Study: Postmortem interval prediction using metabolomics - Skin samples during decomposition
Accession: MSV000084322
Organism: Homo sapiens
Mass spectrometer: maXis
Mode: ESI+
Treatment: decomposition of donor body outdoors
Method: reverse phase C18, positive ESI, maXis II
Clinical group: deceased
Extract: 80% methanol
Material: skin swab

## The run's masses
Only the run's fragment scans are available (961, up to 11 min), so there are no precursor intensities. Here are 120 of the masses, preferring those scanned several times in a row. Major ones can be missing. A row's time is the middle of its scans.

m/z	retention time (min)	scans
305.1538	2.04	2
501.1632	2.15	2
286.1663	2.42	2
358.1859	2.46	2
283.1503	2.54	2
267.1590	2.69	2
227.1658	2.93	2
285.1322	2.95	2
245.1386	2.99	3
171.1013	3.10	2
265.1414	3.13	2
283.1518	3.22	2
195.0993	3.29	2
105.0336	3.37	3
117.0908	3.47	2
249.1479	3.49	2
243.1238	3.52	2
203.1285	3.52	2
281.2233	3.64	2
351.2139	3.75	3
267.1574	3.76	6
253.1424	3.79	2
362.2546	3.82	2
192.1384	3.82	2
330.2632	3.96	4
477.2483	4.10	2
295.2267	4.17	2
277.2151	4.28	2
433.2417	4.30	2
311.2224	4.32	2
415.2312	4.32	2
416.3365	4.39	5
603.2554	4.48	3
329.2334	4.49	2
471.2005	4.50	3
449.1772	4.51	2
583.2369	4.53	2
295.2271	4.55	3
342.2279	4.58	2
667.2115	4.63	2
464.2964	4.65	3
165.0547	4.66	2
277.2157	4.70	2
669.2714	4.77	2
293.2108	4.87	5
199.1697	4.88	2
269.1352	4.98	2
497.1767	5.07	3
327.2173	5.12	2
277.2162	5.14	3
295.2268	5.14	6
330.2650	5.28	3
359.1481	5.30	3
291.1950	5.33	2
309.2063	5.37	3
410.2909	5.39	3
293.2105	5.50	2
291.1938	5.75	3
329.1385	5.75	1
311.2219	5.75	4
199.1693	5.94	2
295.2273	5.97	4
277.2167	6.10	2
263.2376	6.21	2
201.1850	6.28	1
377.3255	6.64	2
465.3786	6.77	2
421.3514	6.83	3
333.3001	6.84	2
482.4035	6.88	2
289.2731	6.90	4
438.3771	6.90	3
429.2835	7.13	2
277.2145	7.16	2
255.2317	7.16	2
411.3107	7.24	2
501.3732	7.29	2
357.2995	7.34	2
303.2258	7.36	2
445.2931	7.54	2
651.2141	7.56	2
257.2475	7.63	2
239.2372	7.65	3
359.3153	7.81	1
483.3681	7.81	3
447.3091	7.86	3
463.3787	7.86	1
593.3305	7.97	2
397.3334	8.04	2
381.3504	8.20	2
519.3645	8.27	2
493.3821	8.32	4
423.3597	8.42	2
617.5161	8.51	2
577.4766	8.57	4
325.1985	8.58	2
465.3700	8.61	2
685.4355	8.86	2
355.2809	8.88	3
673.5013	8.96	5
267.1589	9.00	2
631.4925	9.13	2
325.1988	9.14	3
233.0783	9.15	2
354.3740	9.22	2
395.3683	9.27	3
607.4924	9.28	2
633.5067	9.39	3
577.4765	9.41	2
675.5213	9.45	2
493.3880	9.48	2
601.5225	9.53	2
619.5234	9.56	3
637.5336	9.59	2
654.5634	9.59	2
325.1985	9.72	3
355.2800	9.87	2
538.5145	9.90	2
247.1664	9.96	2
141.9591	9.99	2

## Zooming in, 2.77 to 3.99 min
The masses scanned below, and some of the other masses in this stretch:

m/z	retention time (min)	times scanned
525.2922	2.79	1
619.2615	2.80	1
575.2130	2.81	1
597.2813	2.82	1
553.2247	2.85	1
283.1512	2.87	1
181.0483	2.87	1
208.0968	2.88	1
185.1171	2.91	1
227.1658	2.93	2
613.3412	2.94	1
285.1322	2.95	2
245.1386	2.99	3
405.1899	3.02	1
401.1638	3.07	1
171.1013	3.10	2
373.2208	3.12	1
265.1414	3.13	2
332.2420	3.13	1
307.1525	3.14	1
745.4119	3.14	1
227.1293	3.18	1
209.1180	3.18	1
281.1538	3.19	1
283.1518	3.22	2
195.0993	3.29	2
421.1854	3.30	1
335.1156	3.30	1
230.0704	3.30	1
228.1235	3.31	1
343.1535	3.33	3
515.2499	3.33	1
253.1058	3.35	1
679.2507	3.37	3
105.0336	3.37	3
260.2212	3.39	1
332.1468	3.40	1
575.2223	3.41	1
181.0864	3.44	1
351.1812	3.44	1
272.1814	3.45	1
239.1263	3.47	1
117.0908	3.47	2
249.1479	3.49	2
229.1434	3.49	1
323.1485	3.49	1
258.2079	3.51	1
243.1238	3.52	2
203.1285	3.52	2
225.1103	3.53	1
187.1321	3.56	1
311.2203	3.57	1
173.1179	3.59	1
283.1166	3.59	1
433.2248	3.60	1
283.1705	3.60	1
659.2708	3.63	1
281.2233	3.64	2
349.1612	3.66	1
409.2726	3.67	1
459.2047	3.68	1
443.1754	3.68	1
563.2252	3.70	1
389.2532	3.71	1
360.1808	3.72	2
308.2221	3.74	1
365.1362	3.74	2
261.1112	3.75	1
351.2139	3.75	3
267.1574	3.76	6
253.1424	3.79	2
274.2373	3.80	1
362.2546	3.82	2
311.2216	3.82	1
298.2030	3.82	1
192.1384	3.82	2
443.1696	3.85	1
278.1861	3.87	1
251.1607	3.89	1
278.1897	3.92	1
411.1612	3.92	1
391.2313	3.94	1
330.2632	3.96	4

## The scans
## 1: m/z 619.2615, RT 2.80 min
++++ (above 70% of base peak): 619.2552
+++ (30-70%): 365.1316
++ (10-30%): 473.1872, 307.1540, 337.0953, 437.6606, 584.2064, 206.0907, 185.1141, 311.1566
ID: Likely formula C26H44O15 ([M+Na]+, ion C26H44NaO15+). This ion alone may not settle the call.
Peak assignments:
- m/z 185.1141 C8H18NaO3+
- m/z 365.1316 C11H25O13+
- m/z 619.2552 C26H44NaO15+ (precursor)

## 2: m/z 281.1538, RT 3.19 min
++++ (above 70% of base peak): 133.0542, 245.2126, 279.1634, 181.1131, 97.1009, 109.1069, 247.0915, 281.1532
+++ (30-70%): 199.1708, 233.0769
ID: Composition C19H21O2+; not identified further. This scan alone may not settle the call. Much of the strong signal is not assigned to this ion.

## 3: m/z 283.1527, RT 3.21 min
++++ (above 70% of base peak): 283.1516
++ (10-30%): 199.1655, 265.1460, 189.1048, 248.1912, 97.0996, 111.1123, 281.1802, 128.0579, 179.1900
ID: Best ion formula, uncertain: C15H23O5+. This scan alone may not settle the call.

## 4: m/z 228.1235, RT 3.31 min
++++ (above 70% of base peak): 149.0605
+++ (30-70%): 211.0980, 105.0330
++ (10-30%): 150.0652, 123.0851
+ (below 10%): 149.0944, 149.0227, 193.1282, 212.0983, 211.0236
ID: Likely 2-(2-Hydroxyethoxy)ethyl benzoate, O=C(OCCOCCO)c1ccccc1 (C11H14O4, [M+NH4]+). This scan alone may not settle the call.
Peak assignments:
- m/z 105.0330 C7H5O+ benzoyl
- m/z 149.0605 C9H9O2+
- m/z 149.0944 C10H13O+
- m/z 211.0980 C11H15O4+
Possible structures for C11H14O4 [M+NH4]+ (probability):
- 2-(2-Hydroxyethoxy)ethyl benzoate, O=C(OCCOCCO)c1ccccc1 (0.71)
- something else (0.29)

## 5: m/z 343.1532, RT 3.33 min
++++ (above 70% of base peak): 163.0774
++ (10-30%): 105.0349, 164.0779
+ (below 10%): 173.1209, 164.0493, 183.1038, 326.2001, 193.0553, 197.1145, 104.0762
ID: Composition C20H23O5+; not identified further. This scan alone may not settle the call. Much of the strong signal is not assigned to this ion.

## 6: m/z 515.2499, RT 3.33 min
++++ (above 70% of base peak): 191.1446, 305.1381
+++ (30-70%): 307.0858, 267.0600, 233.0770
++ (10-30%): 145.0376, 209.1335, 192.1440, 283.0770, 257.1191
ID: Likely formula C25H38O11 ([M+H]+, ion C25H39O11+). This scan alone may not settle the call.
Peak assignments:
- m/z 191.1446 C13H19O+
- m/z 209.1335 C16H17+
- m/z 257.1191 C16H17O3+
- m/z 283.0770 C20H11O2+
- m/z 305.1381 C17H21O5+

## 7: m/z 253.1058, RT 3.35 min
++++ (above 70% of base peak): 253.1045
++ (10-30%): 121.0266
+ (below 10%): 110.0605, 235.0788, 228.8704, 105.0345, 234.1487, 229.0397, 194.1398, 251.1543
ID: Best ion formula, uncertain: C11H18NaO5+. This ion alone may not settle the call.

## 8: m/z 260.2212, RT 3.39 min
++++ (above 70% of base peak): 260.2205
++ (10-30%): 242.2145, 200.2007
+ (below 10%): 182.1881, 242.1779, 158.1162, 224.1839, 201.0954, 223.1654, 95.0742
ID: Composition C14H30NO3+; not identified further. This scan alone may not settle the call.

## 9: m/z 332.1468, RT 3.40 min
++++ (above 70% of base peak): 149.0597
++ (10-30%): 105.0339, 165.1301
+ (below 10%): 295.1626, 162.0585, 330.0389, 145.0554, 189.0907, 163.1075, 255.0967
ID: Best ion formula, uncertain: C18H22NO5+. This scan alone may not settle the call.
Peak assignments:
- m/z 105.0339 C7H5O+
- m/z 149.0597 C9H9O2+
- m/z 189.0907 C12H13O2+

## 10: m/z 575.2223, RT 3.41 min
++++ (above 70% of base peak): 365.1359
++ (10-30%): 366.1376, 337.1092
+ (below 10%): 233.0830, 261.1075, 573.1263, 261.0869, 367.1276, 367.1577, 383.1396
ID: Likely formula C31H36O9 ([M+Na]+, ion C31H36NaO9+). This scan alone may not settle the call.
Peak assignments:
- m/z 233.0830 C13H13O4+
- m/z 261.0869 C16H14NaO2+
- m/z 261.1075 C13H18NaO4+
- m/z 337.1092 C20H17O5+
- m/z 367.1276 C23H20NaO3+
- m/z 367.1577 C22H23O5+

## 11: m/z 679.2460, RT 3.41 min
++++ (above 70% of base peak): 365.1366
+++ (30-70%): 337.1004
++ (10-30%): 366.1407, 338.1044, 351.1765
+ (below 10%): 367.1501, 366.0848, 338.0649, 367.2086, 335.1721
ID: Best ion formula, uncertain: C35H35N8O5S+. This scan alone may not settle the call.
Possible structures for C35H34N8O5S [M+H]+ (probability):
- [C-]#[N+]C(=Cc1cc2c(s1)-c1ccc(N(C)CCOC(=O)NCc3ccc(COc4nc(N)nc5nc[nH]c45)cc3)cc1C2(C)C)C(=O)OC (0.16)
- COC(=O)C(C#N)=Cc1cc2c(s1)-c1ccc(N(C)CCOC(=O)NCc3ccc(COc4nc(N)nc5nc[nH]c45)cc3)cc1C2(C)C (0.09)
- something else (0.75)

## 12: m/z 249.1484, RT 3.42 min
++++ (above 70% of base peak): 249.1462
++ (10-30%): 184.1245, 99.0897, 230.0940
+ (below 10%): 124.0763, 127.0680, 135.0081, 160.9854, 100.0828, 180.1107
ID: Best ion formula, uncertain: C15H21O3+. This scan alone may not settle the call.

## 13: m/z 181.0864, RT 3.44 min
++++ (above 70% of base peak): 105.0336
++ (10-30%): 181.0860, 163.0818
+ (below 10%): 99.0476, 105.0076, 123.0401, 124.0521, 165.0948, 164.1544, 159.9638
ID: Likely formula C10H12O3 ([M+H]+, ion C10H13O3+). This scan alone may not settle the call.
Peak assignments:
- m/z 105.0336 C7H5O+
- m/z 181.0860 C10H13O3+ (precursor)
Possible structures for C10H12O3 [M+H]+ (probability):
- 3-hydroxypropyl benzoate, O=C(OCCCO)c1ccccc1 (0.24)
- 2-hydroxypropyl benzoate, CC(O)COC(=O)c1ccccc1 (0.08)
- something else (0.68)

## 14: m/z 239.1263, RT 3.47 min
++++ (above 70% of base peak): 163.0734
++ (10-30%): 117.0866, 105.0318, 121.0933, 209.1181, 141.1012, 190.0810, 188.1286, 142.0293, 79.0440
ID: Composition C13H19O4+; not identified further. This scan alone may not settle the call. Much of the strong signal is not assigned to this ion.

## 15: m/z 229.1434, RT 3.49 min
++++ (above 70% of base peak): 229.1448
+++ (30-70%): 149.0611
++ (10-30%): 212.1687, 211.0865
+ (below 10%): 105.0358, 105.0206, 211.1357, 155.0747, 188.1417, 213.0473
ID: Best ion formula, uncertain: C12H21O4+. This ion alone may not settle the call.

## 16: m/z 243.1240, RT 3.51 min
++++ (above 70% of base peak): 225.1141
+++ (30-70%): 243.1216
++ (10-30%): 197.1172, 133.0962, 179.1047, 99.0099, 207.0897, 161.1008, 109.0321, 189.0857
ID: Best ion formula, uncertain: C12H19O5+. This scan alone may not settle the call.

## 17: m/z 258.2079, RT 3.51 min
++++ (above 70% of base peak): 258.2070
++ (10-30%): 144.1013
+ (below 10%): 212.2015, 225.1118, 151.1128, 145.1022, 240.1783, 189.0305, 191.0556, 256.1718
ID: Composition C14H28NO3+; not identified further. This scan alone may not settle the call.

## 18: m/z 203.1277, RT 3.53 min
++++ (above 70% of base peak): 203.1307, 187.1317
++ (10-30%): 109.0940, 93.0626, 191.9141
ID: Composition C10H19O4+; not identified further. This scan alone may not settle the call.

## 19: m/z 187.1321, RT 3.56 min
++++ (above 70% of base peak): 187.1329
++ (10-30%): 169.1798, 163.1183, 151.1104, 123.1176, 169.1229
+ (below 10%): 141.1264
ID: Likely formula C10H18O3 ([M+H]+, ion C10H19O3+).
Peak assignments:
- m/z 123.1176 C9H15+
- m/z 141.1264 C9H17O+
- m/z 151.1104 C10H15O+
- m/z 169.1229 C10H17O2+
- m/z 187.1329 C10H19O3+ (precursor)
Possible structures for C10H18O3 [M+H]+ (probability):
- 5-[(1R)-1-hydroxy-3-methylbutyl]-3-methyloxolan-2-one, CC(C)CC(O)C1CC(C)C(=O)O1 (0.11)
- 9-oxo capric acid, CC(=O)CCCCCCCC(=O)O (0.06)
- 2,2,3,6-tetramethyloxane-4-carboxylic acid, CC1CC(C(=O)O)C(C)C(C)(C)O1 (0.06)
- 3-butyl-4-[(2R)-2-hydroxypropyl]oxetan-2-one, CCCCC1C(=O)OC1CC(C)O (0.03)
- something else (0.74)

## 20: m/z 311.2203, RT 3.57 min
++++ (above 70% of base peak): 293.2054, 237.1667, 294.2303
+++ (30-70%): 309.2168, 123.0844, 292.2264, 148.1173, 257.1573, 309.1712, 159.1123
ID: Best ion formula, uncertain: C18H31O4+. This scan alone may not settle the call. Much of the strong signal is not assigned to this ion.

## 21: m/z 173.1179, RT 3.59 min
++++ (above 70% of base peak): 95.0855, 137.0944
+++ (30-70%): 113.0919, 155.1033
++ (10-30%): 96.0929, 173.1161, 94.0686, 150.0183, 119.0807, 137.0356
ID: Composition C9H17O3+; not identified further. This scan alone may not settle the call.

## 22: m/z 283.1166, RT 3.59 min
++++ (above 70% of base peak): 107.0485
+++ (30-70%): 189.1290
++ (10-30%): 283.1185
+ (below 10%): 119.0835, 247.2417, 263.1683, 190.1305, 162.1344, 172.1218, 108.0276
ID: Best ion formula, uncertain: C12H20NaO6+. This ion alone may not settle the call.

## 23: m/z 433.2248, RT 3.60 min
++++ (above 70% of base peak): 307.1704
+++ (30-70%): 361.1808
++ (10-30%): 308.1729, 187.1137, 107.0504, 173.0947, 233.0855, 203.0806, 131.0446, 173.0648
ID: Likely formula C24H32O7 ([M+H]+, ion C24H33O7+). This scan alone may not settle the call.
Peak assignments:
- m/z 107.0504 C7H7O+
- m/z 173.0947 C12H13O+
- m/z 187.1137 C13H15O+
- m/z 307.1704 C21H23O2+
- m/z 361.1808 C24H25O3+

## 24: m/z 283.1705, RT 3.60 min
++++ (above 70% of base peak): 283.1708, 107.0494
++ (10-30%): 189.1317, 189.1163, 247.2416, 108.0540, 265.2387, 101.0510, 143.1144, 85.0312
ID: Best ion formula, uncertain: C19H23O2+. This scan alone may not settle the call.

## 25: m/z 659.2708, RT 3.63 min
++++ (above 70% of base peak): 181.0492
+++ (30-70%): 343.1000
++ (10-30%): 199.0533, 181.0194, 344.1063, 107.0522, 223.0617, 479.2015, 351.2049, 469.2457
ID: Likely formula C34H42O13 ([M+H]+, ion C34H43O13+). This scan alone may not settle the call.
Peak assignments:
- m/z 181.0492 C9H9O4+
- m/z 223.0617 C11H11O5+
- m/z 351.2049 C16H31O8+
- m/z 469.2457 C24H37O9+
- m/z 479.2015 C28H31O7+
Possible structures for C34H42O13 [M+H]+ (probability):
- COc1cc(C(=O)OCC2OC(OC(CCc3ccc(O)cc3)CC(O)CCc3ccc(O)cc3)C(O)C(O)C2O)cc(OC)c1O (in silico) (0.14)
- something else (0.86)

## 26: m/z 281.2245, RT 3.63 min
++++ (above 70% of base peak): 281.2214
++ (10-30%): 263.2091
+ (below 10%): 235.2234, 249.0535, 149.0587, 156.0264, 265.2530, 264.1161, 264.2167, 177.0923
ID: Best ion formula, uncertain: C16H29N2O2+. This scan alone may not settle the call.

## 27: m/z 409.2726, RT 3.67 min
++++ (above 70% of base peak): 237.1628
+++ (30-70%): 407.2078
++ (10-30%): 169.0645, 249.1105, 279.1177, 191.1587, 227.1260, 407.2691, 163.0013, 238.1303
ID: Best ion formula, uncertain: C27H37O3+. Much of the strong signal is not assigned to this ion.

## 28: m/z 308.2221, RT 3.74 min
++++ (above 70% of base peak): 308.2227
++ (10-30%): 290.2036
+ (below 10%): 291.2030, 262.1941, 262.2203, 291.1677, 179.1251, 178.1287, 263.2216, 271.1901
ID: Best ion formula, uncertain: C18H30NO3+. This scan alone may not settle the call.

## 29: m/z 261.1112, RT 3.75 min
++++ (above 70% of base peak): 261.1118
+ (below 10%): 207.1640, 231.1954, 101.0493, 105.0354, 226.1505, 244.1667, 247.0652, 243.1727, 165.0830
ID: Composition C13H18NaO4+; not identified further. This ion alone may not settle the call.

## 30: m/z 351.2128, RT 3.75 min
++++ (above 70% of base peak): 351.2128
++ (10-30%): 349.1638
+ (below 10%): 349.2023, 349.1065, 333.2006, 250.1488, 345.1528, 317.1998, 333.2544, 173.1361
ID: Best ion formula, uncertain: C18H32NaO5+. This scan alone may not settle the call.

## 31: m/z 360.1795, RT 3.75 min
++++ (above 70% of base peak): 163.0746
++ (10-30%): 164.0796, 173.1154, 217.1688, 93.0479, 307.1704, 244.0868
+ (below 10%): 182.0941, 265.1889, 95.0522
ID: [M+NH4]+ of C20H22O5; a weak lead is Di(propylene glycol) dibenzoate, CC(COCC(C)OC(=O)c1ccccc1)OC(=O)c1ccccc1 or something close to it. This scan alone may not settle the call.
Peak assignments:
- m/z 163.0746 C10H11O2+
Possible structures for C20H22O5 [M+NH4]+ (probability):
- Di(propylene glycol) dibenzoate, CC(COCC(C)OC(=O)c1ccccc1)OC(=O)c1ccccc1 (0.26)
- 2-(2-benzoyloxypropoxy)propyl benzoate, CC(COC(=O)c1ccccc1)OCC(C)OC(=O)c1ccccc1 (0.09)
- 2-(1-benzoyloxypropan-2-yloxy)propyl benzoate, CC(COC(=O)c1ccccc1)OC(C)COC(=O)c1ccccc1 (0.08)
- 3-(3-benzoyloxypropoxy)propyl benzoate, O=C(OCCCOCCCOC(=O)c1ccccc1)c1ccccc1 (0.06)
- something else (0.51)

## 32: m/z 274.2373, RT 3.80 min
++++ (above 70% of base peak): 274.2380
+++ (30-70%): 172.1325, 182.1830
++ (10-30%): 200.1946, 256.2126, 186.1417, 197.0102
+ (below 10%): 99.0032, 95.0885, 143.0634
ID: Best ion formula, uncertain: C15H32NO3+.

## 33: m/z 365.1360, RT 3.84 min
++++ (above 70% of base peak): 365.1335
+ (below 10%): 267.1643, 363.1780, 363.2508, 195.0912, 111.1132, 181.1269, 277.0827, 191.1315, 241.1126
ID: Best ion formula, uncertain: C20H22NaO5+. This ion alone may not settle the call.

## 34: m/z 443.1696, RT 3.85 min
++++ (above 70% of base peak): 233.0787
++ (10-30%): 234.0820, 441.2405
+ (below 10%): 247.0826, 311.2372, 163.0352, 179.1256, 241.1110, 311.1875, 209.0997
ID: Composition C22H28NaO8+; not identified further. This scan alone may not settle the call.
Peak assignments:
- m/z 163.0352 C7H8NaO3+
- m/z 209.0997 C8H17O6+
- m/z 247.0826 C10H15O7+

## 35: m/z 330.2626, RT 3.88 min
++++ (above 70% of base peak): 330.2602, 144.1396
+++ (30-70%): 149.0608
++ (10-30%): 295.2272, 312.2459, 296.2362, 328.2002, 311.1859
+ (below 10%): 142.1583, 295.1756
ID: Composition C18H36NO4+; not identified further. This scan alone may not settle the call.
Peak assignments:
- m/z 142.1583 C9H20N+
- m/z 144.1396 C8H18NO+
- m/z 149.0608 C9H9O2+
- m/z 295.2272 C18H31O3+
- m/z 330.2602 C18H36NO4+ (precursor)

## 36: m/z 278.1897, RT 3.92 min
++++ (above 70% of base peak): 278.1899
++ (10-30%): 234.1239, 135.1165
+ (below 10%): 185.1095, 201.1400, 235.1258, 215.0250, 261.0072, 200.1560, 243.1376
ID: Best ion formula, uncertain: C20H24N+. This scan alone may not settle the call.

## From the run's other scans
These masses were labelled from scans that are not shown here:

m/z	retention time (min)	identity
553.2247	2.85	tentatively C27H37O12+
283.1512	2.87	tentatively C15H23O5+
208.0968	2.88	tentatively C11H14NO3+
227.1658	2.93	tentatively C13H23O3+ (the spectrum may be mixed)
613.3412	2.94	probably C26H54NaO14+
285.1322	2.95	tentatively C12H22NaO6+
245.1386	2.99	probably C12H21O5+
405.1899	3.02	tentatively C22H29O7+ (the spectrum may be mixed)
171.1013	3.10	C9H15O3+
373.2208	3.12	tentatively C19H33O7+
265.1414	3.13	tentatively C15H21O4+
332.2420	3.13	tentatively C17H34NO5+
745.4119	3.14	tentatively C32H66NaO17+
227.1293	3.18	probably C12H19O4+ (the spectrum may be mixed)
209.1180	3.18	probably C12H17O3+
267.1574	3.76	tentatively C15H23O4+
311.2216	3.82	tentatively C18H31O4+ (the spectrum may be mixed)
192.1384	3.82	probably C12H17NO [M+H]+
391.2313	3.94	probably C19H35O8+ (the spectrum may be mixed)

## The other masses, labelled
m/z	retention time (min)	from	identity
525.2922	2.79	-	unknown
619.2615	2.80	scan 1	probably C26H44O15 [M+Na]+
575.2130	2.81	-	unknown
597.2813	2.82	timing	probably [M+H]+ of the molecule that gives 619.2615 (C26H44O15)
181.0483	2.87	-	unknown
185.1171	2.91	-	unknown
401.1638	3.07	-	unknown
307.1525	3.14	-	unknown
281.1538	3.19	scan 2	probably C19H21O2+ (the spectrum may be mixed)
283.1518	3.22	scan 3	tentatively C15H23O5+
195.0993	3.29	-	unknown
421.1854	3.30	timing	probably [2M+H]+ of the molecule that gives 228.1235 (likely 2-(2-Hydroxyethoxy)ethyl benzoate), usually a lab contaminant
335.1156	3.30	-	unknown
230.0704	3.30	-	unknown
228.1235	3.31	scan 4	likely 2-(2-Hydroxyethoxy)ethyl benzoate, C11H14O4 [M+NH4]+, usually a lab contaminant
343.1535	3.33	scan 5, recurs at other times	probably C20H23O5+ (the spectrum may be mixed) (perhaps background, or a peak's tail)
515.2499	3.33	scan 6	probably C25H38O11 [M+H]+
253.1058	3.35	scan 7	tentatively C11H18NaO5+
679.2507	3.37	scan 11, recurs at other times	tentatively C35H35N8O5S+ (perhaps background, or a peak's tail)
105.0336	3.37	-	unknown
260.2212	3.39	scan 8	probably C14H30NO3+
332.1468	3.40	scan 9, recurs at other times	tentatively C18H22NO5+ (perhaps background, or a peak's tail)
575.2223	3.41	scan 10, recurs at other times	probably C31H36O9 [M+Na]+ (perhaps background, or a peak's tail)
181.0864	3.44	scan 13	probably C10H12O3 [M+H]+
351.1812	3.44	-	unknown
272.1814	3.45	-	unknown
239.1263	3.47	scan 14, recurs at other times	probably C13H19O4+ (the spectrum may be mixed) (perhaps background, or a peak's tail)
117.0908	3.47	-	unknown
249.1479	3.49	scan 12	tentatively C15H21O3+
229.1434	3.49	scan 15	tentatively C12H21O4+
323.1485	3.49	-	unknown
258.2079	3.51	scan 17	probably C14H28NO3+
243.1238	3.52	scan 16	tentatively C12H19O5+
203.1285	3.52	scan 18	probably C10H19O4+
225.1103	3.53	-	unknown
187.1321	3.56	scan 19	probably C10H18O3 [M+H]+
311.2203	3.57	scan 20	tentatively C18H31O4+ (the spectrum may be mixed)
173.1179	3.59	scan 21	probably C9H17O3+
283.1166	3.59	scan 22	tentatively C12H20NaO6+
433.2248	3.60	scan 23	probably C24H32O7 [M+H]+
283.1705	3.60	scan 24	tentatively C19H23O2+
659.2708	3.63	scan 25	probably C34H42O13 [M+H]+
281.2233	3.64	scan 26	tentatively C16H29N2O2+
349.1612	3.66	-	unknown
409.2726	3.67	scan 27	tentatively C27H37O3+ (the spectrum may be mixed)
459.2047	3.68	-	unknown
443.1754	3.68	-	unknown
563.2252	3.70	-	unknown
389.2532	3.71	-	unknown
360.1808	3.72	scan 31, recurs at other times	tentatively Di(propylene glycol) dibenzoate or an isomer, C20H22O5 [M+NH4]+, usually a lab contaminant (perhaps background, or a peak's tail)
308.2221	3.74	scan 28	tentatively C18H30NO3+
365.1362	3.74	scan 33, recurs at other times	tentatively C20H22NaO5+ (perhaps background, or a peak's tail)
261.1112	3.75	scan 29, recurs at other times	probably C13H18NaO4+ (perhaps background, or a peak's tail)
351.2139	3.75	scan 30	tentatively C18H32NaO5+
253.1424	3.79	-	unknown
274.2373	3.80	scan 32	tentatively C15H32NO3+
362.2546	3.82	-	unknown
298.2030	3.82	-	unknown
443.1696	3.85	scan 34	probably C22H28NaO8+
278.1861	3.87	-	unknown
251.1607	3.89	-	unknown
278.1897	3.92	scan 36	tentatively C20H24N+
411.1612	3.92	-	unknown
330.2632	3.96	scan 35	probably C18H36NO4+

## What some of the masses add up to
- At 2.80 min, 2 masses probably come from one molecule, C26H44O15: 619.2615 [M+Na]+ and 597.2813 [M+H]+.
- At 3.31 min, 2 masses probably come from one molecule, likely 2-(2-Hydroxyethoxy)ethyl benzoate (C11H14O4), usually a lab contaminant: 228.1235 [M+NH4]+ and 421.1854 [2M+H]+.